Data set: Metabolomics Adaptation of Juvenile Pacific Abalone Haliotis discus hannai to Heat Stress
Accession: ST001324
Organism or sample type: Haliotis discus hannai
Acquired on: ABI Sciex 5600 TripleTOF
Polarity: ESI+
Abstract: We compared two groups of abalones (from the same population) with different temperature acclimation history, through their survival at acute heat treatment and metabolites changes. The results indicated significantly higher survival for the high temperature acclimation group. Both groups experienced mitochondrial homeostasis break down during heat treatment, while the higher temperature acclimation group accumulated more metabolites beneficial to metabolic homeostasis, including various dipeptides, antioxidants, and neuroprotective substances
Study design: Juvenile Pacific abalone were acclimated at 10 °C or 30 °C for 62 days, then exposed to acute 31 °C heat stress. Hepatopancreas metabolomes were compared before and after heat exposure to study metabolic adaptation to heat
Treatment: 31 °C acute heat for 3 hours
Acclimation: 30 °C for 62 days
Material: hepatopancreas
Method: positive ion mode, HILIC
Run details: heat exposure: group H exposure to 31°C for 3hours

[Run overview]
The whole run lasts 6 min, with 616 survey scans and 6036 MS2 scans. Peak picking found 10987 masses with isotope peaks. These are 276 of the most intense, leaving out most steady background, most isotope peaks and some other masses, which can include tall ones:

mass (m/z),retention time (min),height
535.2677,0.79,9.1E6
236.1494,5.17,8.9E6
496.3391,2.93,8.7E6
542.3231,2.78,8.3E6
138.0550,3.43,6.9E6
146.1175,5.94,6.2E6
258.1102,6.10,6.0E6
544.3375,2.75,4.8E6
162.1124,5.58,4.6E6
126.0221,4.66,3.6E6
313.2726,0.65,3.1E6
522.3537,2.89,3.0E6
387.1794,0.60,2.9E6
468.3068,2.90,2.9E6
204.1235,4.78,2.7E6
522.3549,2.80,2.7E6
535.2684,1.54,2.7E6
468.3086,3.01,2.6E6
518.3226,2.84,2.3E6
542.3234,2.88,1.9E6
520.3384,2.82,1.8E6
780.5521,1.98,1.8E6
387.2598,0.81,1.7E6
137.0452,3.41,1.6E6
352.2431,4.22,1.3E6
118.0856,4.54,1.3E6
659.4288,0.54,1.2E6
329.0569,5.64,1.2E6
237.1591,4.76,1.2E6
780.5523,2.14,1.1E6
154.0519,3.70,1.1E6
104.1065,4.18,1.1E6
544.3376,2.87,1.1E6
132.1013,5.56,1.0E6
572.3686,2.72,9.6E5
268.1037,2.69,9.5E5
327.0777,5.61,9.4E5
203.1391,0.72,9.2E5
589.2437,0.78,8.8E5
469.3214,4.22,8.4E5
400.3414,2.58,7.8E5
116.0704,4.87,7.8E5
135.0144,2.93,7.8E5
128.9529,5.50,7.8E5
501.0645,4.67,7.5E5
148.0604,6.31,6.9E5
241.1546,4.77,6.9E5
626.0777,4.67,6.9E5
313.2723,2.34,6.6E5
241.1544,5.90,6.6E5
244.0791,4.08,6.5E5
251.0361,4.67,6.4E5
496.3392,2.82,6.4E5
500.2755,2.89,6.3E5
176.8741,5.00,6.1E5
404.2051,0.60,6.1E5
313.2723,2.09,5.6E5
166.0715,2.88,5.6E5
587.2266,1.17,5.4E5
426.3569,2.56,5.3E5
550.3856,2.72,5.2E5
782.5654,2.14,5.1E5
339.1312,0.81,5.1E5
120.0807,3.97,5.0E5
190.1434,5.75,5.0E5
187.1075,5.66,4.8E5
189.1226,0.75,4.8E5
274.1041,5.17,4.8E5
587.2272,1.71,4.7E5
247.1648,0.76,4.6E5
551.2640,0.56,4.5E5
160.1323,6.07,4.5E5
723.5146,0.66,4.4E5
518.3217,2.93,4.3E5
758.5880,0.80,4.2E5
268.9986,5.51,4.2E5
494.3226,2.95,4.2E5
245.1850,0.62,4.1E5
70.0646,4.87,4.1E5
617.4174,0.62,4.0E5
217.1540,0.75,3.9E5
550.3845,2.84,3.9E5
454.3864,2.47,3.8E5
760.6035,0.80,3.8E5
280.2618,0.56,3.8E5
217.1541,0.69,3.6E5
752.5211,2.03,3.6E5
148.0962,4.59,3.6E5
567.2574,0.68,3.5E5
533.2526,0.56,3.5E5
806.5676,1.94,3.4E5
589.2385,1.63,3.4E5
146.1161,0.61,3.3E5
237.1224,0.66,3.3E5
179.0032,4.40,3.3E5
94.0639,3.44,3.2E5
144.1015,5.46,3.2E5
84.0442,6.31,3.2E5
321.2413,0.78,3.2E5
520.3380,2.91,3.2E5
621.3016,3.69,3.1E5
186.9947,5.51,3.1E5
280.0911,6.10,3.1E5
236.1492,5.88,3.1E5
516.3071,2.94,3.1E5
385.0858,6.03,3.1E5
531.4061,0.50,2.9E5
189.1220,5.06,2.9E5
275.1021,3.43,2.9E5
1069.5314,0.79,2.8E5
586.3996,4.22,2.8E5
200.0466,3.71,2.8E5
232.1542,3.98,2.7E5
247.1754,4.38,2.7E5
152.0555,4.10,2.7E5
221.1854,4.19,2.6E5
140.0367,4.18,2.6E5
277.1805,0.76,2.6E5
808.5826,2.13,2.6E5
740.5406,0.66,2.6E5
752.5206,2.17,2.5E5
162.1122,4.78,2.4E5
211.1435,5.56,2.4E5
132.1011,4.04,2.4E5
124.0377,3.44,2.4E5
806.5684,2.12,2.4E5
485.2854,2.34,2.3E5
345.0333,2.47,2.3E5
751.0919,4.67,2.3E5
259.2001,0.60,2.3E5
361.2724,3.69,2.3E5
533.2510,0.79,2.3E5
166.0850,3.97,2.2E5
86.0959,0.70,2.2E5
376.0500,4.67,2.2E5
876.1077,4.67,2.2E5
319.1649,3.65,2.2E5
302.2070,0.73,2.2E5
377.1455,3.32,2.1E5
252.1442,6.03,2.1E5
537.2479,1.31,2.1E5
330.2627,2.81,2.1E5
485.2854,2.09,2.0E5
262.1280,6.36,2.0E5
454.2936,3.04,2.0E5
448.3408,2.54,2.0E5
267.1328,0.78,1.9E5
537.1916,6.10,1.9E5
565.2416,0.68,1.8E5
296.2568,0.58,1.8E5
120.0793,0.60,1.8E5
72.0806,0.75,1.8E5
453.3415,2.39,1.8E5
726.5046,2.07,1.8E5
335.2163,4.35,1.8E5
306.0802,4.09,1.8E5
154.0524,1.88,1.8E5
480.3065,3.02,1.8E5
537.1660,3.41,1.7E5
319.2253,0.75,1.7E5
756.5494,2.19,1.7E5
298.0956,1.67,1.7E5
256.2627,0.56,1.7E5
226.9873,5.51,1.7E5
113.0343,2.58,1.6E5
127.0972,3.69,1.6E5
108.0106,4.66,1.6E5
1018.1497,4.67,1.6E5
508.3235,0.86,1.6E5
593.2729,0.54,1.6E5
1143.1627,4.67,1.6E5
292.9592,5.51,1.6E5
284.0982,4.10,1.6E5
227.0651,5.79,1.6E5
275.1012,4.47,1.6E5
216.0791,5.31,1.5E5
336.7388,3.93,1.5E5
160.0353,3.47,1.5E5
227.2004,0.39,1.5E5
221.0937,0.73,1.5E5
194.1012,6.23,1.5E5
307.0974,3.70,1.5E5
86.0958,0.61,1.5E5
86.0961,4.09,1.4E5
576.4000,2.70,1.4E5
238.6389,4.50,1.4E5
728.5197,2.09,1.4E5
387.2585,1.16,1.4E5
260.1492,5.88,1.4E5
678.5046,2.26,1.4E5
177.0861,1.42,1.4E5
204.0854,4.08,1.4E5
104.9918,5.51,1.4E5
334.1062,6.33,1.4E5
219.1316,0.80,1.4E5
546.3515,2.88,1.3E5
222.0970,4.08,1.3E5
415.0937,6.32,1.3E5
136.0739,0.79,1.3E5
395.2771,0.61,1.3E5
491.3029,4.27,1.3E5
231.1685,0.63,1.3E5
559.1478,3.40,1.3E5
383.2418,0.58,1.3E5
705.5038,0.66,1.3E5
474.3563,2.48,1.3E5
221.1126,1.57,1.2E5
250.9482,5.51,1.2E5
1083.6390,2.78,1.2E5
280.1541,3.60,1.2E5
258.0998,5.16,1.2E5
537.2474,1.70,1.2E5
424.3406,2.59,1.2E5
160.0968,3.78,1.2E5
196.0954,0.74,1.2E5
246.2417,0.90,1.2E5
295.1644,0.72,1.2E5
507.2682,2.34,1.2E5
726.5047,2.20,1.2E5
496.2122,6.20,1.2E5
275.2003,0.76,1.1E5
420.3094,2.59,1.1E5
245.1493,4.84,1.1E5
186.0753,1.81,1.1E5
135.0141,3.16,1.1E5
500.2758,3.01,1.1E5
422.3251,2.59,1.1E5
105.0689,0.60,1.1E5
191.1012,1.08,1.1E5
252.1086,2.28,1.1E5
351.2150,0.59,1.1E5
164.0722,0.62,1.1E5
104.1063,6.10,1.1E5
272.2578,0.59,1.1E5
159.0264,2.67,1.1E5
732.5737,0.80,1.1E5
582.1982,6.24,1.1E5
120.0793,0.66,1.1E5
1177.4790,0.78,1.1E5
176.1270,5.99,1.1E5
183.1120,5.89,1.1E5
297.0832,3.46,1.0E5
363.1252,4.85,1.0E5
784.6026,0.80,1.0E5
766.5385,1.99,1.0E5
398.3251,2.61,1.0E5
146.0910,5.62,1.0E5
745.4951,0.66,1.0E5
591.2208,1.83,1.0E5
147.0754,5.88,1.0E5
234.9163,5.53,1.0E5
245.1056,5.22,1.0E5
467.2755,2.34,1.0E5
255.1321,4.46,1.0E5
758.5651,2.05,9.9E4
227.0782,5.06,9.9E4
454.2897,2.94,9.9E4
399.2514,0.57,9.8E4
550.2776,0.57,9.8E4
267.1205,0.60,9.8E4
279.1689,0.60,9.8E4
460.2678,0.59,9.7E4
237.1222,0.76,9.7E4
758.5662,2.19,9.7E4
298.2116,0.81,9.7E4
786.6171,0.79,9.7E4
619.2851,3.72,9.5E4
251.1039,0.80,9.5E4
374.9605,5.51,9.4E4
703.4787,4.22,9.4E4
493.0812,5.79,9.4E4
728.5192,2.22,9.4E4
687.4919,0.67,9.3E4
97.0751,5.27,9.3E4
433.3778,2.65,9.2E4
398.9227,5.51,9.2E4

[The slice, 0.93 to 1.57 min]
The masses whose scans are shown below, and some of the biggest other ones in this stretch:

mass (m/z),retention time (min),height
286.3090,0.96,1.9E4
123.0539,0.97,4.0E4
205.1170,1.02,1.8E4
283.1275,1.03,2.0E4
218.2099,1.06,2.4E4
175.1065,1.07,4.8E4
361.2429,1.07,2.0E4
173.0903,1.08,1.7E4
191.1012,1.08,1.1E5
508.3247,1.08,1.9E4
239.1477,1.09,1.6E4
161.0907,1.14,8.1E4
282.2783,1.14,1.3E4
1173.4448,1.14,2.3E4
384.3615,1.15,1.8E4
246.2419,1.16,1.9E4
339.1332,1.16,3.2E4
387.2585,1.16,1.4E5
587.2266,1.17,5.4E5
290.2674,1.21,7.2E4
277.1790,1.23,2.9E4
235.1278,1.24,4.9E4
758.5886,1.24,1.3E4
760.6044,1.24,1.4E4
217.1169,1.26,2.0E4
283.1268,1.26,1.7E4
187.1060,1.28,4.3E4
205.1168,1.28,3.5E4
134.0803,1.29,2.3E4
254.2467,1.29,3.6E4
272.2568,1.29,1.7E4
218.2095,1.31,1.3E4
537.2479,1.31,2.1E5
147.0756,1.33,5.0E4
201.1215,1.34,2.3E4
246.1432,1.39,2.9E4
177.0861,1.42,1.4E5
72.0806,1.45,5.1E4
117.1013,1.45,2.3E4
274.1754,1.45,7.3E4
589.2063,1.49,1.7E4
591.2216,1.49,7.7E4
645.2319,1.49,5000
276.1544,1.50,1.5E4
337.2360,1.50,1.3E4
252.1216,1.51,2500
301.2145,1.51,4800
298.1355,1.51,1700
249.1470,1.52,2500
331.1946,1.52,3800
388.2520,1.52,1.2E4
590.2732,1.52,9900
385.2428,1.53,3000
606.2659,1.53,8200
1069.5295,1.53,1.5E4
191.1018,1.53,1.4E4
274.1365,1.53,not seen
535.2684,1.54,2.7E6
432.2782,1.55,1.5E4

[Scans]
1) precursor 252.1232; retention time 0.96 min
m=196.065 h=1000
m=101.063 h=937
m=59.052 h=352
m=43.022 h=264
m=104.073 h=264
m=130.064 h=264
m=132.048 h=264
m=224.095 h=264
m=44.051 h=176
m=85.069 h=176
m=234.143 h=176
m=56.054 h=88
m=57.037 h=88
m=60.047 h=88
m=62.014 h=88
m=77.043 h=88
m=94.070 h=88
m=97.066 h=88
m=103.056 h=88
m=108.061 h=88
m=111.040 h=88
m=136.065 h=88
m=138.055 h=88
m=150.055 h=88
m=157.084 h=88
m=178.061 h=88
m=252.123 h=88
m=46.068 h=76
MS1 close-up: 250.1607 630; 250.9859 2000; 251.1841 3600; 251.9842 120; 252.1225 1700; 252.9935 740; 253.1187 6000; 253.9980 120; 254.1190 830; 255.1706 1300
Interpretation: Best ion formula, uncertain: C13H18NO4+. The call may need more than this one scan. Some main peaks are unassigned, so the spectrum may be mixed.

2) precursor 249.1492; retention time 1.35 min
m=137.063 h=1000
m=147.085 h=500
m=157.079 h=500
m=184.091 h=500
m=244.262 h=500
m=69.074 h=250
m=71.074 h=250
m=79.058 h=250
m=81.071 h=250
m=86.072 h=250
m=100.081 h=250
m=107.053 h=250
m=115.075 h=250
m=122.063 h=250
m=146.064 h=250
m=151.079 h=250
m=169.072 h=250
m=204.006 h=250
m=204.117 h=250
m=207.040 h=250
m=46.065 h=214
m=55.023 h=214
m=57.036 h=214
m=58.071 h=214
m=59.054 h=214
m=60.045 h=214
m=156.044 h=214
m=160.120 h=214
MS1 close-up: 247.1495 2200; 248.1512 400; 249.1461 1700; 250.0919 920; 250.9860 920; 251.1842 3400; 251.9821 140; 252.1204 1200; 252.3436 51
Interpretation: Best ion formula, uncertain: C15H21O3+. This ion alone may not settle the call. Some main peaks are unassigned, so the spectrum may be mixed.

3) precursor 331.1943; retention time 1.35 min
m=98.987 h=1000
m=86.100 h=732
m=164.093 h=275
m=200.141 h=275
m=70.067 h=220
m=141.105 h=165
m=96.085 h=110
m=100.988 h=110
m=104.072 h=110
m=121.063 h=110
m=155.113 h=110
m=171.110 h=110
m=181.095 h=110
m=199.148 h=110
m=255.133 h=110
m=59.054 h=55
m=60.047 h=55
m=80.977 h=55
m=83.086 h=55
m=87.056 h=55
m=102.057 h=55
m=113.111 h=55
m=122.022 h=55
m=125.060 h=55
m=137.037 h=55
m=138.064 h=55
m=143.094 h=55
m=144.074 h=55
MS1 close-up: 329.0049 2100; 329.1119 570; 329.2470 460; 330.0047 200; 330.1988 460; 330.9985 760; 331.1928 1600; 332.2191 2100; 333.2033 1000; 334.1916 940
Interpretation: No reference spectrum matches. Formula: undetermined. By mass alone: 104.072 C4H10NO2+, 102.057 C4H8NO2+, 87.056 C3H7N2O+, 83.086 C6H11+, 70.067 C4H8N+. Often a marker: 70.067 (proline immonium); isomers are possible.

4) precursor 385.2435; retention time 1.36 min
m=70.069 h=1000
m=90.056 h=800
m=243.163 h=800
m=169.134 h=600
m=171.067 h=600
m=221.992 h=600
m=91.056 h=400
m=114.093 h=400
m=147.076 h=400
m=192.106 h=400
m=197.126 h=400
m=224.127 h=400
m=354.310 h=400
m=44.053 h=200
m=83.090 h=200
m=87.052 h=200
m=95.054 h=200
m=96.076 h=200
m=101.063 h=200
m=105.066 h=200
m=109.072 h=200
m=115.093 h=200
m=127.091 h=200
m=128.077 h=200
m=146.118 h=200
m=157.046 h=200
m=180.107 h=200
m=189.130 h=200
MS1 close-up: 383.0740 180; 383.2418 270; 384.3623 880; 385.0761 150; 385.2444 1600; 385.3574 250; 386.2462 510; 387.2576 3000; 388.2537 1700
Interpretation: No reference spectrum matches. Formula: undetermined. By mass alone: 147.076 C5H11N2O3+, 105.066 C3H9N2O2+, 90.056 C3H8NO2+.

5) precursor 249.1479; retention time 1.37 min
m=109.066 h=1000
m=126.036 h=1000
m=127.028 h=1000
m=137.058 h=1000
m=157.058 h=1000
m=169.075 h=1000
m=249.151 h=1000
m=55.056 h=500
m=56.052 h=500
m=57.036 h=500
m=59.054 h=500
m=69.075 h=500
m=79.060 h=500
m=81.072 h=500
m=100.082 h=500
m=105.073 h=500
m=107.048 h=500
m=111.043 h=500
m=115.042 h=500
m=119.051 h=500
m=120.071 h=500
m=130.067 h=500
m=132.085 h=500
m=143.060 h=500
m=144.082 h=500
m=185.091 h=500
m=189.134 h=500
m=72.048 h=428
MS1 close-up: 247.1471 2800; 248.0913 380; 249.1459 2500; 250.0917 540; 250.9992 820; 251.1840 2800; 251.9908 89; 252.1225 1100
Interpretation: Best ion formula, uncertain: C15H21O3+. Some main peaks are unassigned, so the spectrum may be mixed.

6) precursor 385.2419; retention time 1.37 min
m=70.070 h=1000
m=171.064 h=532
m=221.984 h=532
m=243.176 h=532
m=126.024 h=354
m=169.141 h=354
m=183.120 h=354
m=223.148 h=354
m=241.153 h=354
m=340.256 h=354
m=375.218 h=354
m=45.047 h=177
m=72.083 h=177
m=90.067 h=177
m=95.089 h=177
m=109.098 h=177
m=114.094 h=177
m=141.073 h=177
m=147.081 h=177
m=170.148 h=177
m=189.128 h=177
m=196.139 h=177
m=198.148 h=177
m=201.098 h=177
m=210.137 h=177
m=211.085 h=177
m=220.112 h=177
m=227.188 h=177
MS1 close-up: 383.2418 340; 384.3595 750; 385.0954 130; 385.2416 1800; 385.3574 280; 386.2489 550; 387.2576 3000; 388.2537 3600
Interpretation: Best ion formula, uncertain: C18H33N4O5+. The call may need more than this one scan.

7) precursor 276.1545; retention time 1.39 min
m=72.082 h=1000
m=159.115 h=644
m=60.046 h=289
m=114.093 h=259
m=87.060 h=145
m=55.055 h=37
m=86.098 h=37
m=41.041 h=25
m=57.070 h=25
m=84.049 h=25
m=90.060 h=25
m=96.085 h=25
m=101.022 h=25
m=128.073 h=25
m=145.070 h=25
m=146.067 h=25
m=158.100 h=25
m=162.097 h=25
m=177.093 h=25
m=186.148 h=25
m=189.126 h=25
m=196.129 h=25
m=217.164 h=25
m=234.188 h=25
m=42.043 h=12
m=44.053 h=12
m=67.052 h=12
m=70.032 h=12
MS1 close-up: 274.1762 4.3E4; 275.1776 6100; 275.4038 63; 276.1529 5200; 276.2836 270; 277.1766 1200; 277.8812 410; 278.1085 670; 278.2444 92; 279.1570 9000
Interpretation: Likely formula C11H21N3O5 ([M+H]+, ion C11H22N3O5+). (p = 0.96).
Chance of each structure for C11H21N3O5 [M+H]+:
Ser-Val-Ala, CC(NC(=O)C(NC(=O)C(N)CO)C(C)C)C(=O)O, p=41%
other, p=59%
Fragment ions:
72.082 C4H10N+
114.093 C6H12NO+
159.115 C7H15N2O2+

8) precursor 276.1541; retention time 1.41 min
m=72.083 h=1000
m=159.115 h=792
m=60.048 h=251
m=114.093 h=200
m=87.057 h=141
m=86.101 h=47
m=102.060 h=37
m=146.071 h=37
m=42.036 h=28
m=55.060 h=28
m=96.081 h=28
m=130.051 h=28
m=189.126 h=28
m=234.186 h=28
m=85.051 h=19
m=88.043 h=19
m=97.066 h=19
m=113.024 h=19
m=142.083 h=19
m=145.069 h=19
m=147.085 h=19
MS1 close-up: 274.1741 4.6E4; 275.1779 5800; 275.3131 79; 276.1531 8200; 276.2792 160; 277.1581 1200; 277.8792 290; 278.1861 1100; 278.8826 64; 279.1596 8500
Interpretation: Likely formula C11H21N3O5 ([M+H]+, ion C11H22N3O5+). Some main peaks are unassigned, so the spectrum may be mixed.

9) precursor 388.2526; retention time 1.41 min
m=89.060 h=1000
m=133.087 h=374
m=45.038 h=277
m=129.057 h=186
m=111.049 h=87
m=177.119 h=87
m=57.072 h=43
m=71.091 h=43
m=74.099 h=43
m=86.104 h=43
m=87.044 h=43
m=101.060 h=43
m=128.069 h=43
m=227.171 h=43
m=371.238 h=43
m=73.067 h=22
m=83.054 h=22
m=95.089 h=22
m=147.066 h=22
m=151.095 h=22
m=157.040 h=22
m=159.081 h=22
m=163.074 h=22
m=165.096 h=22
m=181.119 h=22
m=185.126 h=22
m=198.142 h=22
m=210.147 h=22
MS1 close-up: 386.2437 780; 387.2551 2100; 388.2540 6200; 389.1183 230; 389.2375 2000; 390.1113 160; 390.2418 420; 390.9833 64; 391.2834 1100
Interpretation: Best ion formula, uncertain: C16H38NO9+. The call may need more than this one scan. (p = 0.58).
Chance of each structure for C16H34O9 [M+NH4]+:
Octaethylene glycol, OCCOCCOCCOCCOCCOCCOCCOCCO, p=37%
other, p=63%
Fragment ions:
87.044 C4H7O2+
89.060 C4H9O2+
101.060 C5H9O2+
129.057 C6H9O3+
133.087 C6H13O3+

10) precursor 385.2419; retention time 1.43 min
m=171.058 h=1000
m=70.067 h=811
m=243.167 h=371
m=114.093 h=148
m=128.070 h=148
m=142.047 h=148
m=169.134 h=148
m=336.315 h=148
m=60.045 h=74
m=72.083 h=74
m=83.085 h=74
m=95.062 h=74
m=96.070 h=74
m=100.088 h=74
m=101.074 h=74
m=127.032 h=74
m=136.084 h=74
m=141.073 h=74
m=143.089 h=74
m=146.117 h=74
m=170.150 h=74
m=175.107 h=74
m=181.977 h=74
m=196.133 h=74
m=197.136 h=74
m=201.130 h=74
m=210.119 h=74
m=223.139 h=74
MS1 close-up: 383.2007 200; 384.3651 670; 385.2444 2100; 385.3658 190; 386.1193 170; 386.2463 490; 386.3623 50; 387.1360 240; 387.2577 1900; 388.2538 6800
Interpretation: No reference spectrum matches. Formula: undetermined. By mass alone: 95.062 C5H7N2+, 83.085 C6H11+, 72.083 C4H10N+, 70.067 C4H8N+, 60.045 C2H6NO+. Often a marker: 70.067 (proline immonium); isomers are possible.

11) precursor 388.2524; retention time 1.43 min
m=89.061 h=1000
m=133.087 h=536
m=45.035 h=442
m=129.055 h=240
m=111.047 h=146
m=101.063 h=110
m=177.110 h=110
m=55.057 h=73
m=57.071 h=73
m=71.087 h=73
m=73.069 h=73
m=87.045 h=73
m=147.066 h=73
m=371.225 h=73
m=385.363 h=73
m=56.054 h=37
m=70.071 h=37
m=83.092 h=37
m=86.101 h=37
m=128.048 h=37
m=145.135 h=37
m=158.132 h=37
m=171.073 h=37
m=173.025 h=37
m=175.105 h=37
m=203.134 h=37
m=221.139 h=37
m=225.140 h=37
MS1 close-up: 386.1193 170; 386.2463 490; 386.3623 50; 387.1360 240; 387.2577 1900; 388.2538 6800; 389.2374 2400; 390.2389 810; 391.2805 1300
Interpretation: Tentatively Octaethylene glycol, OCCOCCOCCOCCOCCOCCOCCOCCO (C16H34O9, [M+NH4]+). (p = 0.52).
Chance of each structure for C16H34O9 [M+NH4]+:
Octaethylene glycol, OCCOCCOCCOCCOCCOCCOCCOCCO, p=52%
other, p=48%
Fragment ions:
57.071 C4H9+
71.087 C5H11+
87.045 C4H7O2+
89.061 C4H9O2+
129.055 C6H9O3+
133.087 C6H13O3+
147.066 C6H11O4+

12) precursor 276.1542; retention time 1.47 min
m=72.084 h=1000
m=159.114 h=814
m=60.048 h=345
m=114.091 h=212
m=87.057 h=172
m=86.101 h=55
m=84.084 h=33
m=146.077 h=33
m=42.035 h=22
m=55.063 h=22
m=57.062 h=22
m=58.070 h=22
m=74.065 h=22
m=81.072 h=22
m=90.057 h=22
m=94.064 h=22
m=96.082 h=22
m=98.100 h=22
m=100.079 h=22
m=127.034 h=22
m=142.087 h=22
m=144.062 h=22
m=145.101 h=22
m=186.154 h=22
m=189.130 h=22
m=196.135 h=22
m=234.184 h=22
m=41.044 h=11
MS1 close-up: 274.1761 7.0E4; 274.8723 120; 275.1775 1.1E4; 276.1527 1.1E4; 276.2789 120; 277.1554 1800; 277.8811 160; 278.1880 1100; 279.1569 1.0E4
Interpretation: Likely formula C11H21N3O5 ([M+H]+, ion C11H22N3O5+). Some main peaks are unassigned, so the spectrum may be mixed.

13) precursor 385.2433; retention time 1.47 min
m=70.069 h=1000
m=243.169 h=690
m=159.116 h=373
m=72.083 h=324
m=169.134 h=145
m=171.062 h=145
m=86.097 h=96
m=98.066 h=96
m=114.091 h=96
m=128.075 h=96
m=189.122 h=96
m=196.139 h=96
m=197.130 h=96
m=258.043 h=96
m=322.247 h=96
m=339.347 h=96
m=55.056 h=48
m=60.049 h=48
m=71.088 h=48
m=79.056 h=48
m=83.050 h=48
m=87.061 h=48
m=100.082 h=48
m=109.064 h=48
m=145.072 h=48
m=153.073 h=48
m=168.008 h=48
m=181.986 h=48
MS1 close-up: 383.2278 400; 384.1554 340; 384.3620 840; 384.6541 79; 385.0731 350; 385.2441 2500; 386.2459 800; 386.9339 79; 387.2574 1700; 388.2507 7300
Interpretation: Best ion formula, uncertain: C18H33N4O5+. The call may need more than this one scan.

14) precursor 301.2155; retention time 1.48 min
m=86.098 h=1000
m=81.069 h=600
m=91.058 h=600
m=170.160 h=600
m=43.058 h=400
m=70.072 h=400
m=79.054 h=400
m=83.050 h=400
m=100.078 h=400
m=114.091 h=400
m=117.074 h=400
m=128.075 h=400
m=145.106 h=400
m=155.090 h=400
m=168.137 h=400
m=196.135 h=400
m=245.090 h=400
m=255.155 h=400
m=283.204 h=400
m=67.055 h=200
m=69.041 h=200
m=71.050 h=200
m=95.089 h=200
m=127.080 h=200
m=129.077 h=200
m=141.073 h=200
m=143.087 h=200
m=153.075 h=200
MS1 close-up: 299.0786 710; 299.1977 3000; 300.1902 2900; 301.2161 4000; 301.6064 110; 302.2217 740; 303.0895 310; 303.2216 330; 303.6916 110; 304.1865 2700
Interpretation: The ion is C20H29O2+. This ion alone may not settle the call. Some main peaks are unassigned, so the spectrum may be mixed.

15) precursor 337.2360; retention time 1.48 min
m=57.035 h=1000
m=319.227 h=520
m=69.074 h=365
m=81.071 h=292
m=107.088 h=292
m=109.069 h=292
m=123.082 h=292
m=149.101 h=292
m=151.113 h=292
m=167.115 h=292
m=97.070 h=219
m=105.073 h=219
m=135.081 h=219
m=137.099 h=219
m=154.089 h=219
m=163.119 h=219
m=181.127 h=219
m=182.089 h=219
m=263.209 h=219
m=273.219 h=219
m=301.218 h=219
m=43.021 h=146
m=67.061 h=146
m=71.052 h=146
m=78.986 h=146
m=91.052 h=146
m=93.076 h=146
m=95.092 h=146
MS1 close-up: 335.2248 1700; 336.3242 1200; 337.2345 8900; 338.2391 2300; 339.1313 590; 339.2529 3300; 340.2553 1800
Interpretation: The ion is C20H33O4+. Some main peaks are unassigned, so the spectrum may be mixed.

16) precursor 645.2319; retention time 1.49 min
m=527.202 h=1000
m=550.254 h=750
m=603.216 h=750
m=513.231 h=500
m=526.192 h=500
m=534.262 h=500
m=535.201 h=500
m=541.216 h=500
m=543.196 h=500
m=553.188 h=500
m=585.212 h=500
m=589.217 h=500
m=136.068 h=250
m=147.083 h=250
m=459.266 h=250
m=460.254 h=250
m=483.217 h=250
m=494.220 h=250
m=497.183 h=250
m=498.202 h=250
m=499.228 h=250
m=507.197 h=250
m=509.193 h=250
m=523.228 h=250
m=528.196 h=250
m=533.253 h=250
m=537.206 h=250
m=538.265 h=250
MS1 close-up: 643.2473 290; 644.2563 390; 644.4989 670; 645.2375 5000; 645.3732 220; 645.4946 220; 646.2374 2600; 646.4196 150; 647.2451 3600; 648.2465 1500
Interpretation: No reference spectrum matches. Tentative formulas, best first: C40H34N2NaO5+, score 0.10.

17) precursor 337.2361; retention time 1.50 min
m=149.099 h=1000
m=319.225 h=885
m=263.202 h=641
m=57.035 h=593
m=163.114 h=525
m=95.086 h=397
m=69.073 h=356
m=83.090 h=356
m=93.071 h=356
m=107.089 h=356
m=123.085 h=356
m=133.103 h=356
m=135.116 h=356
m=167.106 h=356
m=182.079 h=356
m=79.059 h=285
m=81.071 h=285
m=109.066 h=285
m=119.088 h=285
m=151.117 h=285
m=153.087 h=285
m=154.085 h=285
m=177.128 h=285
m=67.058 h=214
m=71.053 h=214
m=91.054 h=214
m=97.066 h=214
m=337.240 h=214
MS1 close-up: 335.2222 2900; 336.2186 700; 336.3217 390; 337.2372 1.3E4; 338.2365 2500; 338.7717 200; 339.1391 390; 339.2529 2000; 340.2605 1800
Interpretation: The ion is C20H33O4+.

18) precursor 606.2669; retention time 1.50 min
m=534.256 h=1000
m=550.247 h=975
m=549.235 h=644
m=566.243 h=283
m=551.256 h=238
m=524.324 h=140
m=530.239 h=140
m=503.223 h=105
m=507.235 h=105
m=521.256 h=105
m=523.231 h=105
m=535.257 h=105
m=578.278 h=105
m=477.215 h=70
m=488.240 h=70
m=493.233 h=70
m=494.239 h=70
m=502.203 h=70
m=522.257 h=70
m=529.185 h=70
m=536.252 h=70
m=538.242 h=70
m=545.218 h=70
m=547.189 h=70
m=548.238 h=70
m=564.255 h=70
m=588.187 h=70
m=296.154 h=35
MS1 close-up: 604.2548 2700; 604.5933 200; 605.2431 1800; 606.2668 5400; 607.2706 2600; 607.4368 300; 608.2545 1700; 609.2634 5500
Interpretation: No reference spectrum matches. Tentative formulas, best first: C27H45NO12P+, score 0.11. Neutral losses: CO to 578.278.

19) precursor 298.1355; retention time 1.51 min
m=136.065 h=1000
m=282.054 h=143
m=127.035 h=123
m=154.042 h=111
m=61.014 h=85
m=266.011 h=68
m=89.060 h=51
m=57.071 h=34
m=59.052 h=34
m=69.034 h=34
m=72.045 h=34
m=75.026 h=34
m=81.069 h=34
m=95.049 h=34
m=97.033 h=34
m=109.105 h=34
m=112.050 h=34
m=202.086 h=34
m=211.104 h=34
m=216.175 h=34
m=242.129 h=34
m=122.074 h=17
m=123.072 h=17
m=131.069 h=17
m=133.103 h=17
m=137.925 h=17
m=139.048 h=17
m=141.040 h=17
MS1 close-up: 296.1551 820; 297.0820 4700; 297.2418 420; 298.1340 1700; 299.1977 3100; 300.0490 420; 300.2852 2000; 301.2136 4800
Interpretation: Likely formula C11H21N3O5 ([M+Na]+, ion C11H21N3NaO5+). This ion alone may not settle the call. (p = 0.91).
Fragment ions:
89.060 C4H9O2+

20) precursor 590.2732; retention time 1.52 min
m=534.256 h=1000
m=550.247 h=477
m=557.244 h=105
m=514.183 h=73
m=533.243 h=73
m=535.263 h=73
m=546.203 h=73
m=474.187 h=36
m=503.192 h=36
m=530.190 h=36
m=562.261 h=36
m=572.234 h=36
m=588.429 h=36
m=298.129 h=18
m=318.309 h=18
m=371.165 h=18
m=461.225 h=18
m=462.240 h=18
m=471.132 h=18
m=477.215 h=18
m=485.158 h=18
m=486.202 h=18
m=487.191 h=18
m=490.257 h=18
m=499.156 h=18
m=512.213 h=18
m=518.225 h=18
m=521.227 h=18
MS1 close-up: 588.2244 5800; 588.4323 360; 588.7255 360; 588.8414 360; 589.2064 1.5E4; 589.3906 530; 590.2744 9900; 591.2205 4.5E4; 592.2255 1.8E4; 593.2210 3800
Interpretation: Level 4: C28H35F3N7O4+.
Fragment ions:
533.243 C27H32F3N4O4+ loss of CH3N3
535.263 C26H34F3N6O3+ loss of C2HNO
550.247 C25H31F3N7O4+ loss of C3H4

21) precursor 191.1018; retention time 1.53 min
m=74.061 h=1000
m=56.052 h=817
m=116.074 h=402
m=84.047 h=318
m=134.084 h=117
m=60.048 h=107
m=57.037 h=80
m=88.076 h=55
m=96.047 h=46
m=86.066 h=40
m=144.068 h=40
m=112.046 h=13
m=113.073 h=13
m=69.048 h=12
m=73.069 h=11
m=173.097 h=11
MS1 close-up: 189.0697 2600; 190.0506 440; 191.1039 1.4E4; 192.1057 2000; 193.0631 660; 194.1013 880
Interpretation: Best ion formula, uncertain: C7H15N2O4+. This scan alone may not settle the call. Some main peaks are unassigned, so the spectrum may be mixed.

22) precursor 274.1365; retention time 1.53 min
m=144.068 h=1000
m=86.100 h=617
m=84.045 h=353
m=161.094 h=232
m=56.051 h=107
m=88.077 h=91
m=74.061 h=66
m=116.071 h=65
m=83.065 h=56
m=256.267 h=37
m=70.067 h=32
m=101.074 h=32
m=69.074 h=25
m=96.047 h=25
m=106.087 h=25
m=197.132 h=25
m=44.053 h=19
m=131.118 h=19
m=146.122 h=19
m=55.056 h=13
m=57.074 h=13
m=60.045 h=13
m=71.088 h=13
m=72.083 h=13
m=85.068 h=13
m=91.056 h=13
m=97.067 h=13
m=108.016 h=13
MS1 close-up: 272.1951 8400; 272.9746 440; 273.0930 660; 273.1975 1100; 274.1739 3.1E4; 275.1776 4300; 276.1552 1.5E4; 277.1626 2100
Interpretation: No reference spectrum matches. Formula: undetermined. By mass alone: 116.071 C5H10NO2+, 88.077 C4H10NO+, 74.061 C3H8NO+, 56.051 C3H6N+.

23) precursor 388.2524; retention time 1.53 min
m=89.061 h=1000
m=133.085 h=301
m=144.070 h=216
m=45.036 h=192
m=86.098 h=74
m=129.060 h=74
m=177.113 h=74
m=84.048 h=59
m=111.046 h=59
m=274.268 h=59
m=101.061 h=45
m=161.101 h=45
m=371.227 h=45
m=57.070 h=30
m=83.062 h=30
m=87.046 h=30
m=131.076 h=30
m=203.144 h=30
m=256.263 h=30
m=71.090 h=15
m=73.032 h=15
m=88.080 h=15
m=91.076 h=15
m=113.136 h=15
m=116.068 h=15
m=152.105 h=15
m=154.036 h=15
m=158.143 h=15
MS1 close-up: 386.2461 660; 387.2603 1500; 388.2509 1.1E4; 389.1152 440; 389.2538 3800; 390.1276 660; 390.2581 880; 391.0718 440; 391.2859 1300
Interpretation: Tentatively Octaethylene glycol, OCCOCCOCCOCCOCCOCCOCCOCCO or a related isomer (C16H34O9, [M+NH4]+). The call may need more than this one scan. (p = 0.57).
Chance of each structure for C16H34O9 [M+NH4]+:
Octaethylene glycol, OCCOCCOCCOCCOCCOCCOCCOCCO, p=39%
other, p=61%
Fragment ions:
89.061 C4H9O2+
101.061 C5H9O2+
111.046 C6H7O2+
177.113 C8H17O4+
371.227 C16H35O9+ loss of NH3

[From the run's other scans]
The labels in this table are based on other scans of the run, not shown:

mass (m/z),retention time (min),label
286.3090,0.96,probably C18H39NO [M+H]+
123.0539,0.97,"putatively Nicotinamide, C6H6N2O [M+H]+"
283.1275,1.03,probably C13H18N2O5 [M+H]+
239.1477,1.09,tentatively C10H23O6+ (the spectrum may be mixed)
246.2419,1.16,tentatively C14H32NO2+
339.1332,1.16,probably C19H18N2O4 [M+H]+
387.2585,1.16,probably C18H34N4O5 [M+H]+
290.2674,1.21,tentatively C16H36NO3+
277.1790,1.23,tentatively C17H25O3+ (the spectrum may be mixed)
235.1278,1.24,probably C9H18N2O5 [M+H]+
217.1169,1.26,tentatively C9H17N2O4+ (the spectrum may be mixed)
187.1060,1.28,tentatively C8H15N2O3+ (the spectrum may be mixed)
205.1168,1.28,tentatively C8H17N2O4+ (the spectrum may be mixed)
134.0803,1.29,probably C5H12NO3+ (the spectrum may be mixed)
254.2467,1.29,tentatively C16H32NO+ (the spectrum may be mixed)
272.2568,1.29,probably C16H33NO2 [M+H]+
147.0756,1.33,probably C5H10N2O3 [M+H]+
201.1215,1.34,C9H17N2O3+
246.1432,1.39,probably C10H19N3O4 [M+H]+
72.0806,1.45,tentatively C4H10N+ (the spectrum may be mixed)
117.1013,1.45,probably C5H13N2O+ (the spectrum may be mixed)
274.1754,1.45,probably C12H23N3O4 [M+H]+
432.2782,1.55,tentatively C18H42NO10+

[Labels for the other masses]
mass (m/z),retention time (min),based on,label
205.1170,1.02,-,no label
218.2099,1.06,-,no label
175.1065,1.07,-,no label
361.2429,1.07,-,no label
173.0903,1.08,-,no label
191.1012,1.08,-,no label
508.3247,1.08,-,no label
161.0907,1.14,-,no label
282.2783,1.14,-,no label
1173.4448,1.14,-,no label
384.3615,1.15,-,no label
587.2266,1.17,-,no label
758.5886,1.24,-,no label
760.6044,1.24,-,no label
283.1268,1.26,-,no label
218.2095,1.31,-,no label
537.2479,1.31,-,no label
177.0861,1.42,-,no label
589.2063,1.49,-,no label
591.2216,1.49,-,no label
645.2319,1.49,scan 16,no label
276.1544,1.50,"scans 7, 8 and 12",probably C11H21N3O5 [M+H]+
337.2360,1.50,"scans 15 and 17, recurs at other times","probably C20H33O4+ (the spectrum may be mixed) (perhaps background, or a peak's tail)"
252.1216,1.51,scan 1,tentatively C13H18NO4+ (the spectrum may be mixed)
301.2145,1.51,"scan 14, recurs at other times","probably C20H29O2+ (the spectrum may be mixed) (perhaps background, or a peak's tail)"
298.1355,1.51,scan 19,probably C11H21N3O5 [M+Na]+
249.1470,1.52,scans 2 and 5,tentatively C15H21O3+ (the spectrum may be mixed)
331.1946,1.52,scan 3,no label
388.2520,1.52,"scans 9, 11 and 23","tentatively Octaethylene glycol, C16H34O9 [M+NH4]+, usually a lab contaminant"
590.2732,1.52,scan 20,C28H35F3N7O4+
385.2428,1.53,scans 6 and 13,tentatively C18H33N4O5+
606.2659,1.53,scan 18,no label
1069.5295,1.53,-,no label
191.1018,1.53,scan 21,tentatively C7H15N2O4+ (the spectrum may be mixed)
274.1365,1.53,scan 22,no label
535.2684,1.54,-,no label